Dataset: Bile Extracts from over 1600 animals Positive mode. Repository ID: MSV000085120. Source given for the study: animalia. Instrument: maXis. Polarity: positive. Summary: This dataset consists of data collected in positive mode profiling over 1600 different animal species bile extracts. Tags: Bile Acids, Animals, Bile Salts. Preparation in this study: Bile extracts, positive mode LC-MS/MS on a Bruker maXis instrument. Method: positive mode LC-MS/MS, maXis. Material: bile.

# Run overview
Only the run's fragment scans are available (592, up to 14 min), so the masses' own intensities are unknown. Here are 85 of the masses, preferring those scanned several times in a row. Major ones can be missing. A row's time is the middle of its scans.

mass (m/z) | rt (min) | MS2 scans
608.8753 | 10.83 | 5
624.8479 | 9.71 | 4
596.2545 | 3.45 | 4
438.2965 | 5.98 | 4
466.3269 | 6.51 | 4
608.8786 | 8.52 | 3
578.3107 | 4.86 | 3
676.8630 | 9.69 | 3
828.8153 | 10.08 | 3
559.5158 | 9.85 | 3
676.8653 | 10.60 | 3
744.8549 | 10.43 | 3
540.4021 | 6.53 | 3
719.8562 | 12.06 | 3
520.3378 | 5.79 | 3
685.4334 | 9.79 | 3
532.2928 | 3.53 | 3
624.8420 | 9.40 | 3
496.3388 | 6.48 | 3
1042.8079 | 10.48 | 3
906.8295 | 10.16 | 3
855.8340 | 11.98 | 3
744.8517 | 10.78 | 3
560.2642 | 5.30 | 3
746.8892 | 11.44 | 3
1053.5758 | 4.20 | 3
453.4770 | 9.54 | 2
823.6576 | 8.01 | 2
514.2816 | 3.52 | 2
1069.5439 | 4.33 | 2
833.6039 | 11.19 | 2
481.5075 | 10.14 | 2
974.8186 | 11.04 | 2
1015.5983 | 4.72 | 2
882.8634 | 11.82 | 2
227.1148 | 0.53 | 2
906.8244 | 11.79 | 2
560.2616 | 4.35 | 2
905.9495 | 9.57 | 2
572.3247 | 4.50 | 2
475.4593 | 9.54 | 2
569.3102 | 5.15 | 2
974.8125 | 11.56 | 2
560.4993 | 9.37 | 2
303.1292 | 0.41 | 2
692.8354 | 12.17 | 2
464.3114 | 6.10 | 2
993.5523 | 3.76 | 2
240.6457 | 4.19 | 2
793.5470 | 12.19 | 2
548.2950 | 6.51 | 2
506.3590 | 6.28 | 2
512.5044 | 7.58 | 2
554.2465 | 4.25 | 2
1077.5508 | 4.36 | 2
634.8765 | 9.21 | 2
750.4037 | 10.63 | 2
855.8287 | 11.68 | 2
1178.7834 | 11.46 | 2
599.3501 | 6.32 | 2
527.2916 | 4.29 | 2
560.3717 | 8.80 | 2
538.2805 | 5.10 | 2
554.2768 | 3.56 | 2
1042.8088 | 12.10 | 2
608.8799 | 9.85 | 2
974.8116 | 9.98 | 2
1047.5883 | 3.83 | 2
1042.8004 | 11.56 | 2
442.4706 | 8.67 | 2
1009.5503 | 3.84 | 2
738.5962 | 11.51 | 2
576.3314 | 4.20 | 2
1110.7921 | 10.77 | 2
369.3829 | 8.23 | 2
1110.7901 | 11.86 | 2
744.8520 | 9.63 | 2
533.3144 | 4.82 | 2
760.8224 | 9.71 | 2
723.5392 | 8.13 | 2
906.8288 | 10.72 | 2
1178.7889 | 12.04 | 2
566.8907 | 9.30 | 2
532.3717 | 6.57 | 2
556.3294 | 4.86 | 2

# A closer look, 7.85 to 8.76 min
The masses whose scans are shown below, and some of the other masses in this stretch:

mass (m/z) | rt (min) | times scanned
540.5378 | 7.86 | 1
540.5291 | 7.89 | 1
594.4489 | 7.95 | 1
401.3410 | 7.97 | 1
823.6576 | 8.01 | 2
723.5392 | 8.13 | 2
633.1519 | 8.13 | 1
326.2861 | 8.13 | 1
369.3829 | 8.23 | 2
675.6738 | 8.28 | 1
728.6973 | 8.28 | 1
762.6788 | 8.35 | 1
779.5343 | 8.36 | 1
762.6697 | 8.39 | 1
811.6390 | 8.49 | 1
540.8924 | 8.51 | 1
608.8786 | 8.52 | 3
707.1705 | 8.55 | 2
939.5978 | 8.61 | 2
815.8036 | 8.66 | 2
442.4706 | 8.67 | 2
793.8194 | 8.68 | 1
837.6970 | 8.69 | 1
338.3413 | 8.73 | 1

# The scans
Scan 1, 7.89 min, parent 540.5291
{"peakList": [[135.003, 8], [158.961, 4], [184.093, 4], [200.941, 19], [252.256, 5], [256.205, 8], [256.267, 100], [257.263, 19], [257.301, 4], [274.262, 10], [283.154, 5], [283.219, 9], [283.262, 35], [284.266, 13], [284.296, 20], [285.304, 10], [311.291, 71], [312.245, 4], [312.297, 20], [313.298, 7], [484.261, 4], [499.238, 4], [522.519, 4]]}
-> Tentative composition C34H70NO3+. This scan alone may not settle the call.
Assigned peaks:
- 256.267 C16H34NO+
- 283.262 C18H35O2+
- 284.296 C18H38NO+

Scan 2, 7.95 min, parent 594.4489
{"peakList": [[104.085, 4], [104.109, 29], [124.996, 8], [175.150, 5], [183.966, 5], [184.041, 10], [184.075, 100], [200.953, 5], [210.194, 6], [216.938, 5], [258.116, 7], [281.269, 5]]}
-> Likely the lipid LPC 23:0 (C31H64NO7P, [M+H]+).
Assigned peaks:
- 175.150 C13H19+

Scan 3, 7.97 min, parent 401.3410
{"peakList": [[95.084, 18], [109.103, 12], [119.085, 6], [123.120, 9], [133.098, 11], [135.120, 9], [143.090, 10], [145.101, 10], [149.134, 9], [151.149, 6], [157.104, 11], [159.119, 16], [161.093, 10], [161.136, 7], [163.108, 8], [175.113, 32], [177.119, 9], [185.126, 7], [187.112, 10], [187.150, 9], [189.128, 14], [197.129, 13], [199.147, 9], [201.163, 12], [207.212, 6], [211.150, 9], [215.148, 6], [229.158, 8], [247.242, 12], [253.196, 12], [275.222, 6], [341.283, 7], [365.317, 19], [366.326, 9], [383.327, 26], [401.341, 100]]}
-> The ion is C27H45O2+.

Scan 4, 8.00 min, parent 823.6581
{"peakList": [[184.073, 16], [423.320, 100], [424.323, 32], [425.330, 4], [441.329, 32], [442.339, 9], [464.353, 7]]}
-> The ion is C54H88NaO4+. This scan alone may not settle the call.

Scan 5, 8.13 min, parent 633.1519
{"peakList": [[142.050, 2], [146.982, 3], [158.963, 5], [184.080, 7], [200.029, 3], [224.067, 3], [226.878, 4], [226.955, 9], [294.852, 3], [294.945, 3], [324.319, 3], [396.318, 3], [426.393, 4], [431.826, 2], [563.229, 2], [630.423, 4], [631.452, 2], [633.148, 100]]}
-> Reads as siloxane background ion. This scan alone may not settle the call.

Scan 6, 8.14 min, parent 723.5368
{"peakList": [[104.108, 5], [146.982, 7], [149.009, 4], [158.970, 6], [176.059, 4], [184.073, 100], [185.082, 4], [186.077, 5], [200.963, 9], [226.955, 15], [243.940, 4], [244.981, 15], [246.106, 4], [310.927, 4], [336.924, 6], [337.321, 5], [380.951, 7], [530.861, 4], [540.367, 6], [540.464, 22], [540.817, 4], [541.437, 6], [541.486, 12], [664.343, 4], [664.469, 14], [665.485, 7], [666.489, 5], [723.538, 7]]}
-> Tentative composition C41H76N2O6P+.
Assigned peaks:
- 104.108 C5H14NO+
- 184.073 C5H15NO4P+
- 337.321 C21H41N2O+
- 664.469 C38H67NO6P+ loss of C3H9N
- 666.489 C38H69NO6P+ loss of C3H7N

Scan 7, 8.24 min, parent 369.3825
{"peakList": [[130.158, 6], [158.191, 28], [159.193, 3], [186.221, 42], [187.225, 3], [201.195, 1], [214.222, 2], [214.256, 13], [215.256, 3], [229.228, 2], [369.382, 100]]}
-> Ion C23H49N2O+, likely [M+H]+ of C23H48N2O; structure open. Class: Organic carbonic acids and derivatives.
Structure candidates for C23H48N2O [M+H]+, most likely first:
- 1-decyl-3-dodecylurea, CCCCCCCCCCCCNC(=O)NCCCCCCCCCC: 0.44
- 1-octyl-3-tetradecylurea, CCCCCCCCCCCCCCNC(=O)NCCCCCCCC: 0.24
- something else: 0.32
Assigned peaks:
- 158.191 C10H24N+
- 186.221 C12H28N+
- 214.256 C14H32N+
- 229.228 C13H29N2O+
- 369.382 precursor

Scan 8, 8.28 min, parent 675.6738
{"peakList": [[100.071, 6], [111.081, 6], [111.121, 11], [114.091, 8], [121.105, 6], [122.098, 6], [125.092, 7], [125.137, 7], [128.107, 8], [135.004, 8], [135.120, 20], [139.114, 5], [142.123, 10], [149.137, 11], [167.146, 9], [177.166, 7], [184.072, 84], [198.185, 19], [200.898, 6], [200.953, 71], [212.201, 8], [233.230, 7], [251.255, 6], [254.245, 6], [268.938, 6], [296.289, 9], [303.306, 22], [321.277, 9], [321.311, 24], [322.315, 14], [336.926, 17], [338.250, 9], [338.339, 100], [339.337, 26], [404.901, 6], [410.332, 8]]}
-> Possibly a dimer of the ion at 338.339. Low-mass fragments fit 139.114 C9H15O+, 122.098 C8H12N+. No confident formula. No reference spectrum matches.

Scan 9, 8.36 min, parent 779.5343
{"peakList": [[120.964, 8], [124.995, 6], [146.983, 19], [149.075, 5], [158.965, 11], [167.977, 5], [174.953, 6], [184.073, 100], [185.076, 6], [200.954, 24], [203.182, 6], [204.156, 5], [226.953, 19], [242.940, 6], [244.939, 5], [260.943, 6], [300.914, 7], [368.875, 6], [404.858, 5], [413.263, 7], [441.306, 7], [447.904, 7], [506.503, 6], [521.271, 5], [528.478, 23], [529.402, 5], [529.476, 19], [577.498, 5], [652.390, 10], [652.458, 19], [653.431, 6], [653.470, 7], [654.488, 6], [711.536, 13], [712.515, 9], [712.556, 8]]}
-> Ion C43H76N2O8P+, likely [M+H-H2O]+ of C43H77N2O9P; structure open.
Assigned peaks:
- 184.073 C5H15NO4P+
- 203.182 C15H23+
- 521.271 C28H42O7P+
- 528.478 C35H62NO2+
- 654.488 C37H69NO6P+

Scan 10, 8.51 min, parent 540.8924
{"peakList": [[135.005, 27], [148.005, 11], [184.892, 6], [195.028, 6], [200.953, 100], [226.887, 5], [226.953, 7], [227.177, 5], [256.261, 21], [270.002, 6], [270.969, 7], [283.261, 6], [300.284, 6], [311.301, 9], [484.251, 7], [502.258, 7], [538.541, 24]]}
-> Reads as inorganic or metal-containing ion.

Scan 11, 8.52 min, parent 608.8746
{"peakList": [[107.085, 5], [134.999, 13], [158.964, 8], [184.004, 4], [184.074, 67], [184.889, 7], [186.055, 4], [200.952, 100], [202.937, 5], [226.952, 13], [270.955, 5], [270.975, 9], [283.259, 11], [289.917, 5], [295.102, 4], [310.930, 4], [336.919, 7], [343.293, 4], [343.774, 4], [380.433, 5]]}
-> Reads as inorganic or metal-containing ion.

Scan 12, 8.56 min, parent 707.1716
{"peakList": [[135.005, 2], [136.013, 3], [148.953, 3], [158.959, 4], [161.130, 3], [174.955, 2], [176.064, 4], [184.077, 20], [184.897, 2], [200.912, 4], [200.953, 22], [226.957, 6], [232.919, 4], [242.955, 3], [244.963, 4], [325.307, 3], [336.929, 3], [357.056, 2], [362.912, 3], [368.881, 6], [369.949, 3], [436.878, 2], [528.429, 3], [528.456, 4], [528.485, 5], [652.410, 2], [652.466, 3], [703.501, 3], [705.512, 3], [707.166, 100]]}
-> Reads as siloxane background ion. This scan alone may not settle the call.

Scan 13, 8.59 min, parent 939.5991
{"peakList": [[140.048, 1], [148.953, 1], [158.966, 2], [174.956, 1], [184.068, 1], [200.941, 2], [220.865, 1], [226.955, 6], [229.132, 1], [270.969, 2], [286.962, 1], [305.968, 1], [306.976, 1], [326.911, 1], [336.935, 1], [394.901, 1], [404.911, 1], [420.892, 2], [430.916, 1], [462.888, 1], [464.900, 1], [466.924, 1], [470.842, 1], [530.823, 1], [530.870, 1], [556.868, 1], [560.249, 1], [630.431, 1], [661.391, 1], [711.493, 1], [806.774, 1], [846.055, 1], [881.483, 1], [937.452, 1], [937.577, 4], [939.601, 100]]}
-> Tentative composition C49H89NaO13P+. This scan alone may not settle the call.

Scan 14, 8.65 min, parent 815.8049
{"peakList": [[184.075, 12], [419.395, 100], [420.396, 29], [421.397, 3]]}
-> Tentative composition C50H104N4NaO2+. This ion alone may not settle the call.
Assigned peaks:
- 419.395 C25H52N2NaO+

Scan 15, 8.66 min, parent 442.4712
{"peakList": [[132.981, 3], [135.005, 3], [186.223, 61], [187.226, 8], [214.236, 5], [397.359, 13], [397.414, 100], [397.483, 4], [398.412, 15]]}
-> Precursor loses C2H7N to 397.414. Tentative formulas, best first: C27H60N3O+, score 0.20. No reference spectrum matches.

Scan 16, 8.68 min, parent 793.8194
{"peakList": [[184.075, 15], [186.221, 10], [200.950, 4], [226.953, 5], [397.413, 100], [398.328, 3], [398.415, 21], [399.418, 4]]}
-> Tentative composition C50H105N4O2+.
Assigned peaks:
- 186.221 C12H28N+
- 397.413 C25H53N2O+

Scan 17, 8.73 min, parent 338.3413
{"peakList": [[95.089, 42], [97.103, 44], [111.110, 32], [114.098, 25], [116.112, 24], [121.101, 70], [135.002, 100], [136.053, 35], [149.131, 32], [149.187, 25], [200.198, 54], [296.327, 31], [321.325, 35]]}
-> Tentative composition C22H44NO+. This scan alone may not settle the call. Much of the strong signal is not assigned to this ion.

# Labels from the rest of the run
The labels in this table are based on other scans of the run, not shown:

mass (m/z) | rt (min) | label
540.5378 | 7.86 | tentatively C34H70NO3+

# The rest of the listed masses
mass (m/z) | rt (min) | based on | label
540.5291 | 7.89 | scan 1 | tentatively C34H70NO3+
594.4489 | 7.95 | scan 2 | likely LPC 23:0, C31H64NO7P [M+H]+
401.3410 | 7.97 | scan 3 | probably C27H45O2+
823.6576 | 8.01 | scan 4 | probably C54H88NaO4+
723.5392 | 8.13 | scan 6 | tentatively C41H76N2O6P+
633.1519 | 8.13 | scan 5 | probably a siloxane background ion
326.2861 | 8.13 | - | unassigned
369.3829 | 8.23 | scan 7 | probably C23H48N2O [M+H]+
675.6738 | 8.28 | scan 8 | unassigned
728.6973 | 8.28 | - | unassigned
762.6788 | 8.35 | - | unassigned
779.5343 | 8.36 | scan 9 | probably C43H77N2O9P [M+H-H2O]+
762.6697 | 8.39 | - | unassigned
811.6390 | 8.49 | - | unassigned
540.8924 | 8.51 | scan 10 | probably an inorganic or metal-containing ion
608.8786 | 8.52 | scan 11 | probably an inorganic or metal-containing ion
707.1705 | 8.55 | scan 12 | probably a siloxane background ion
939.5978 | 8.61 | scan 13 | tentatively C49H89NaO13P+
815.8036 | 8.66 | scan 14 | tentatively C50H104N4NaO2+
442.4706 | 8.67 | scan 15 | unassigned
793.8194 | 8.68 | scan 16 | tentatively C50H105N4O2+
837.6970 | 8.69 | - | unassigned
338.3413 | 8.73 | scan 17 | tentatively C22H44NO+ (the spectrum may be mixed)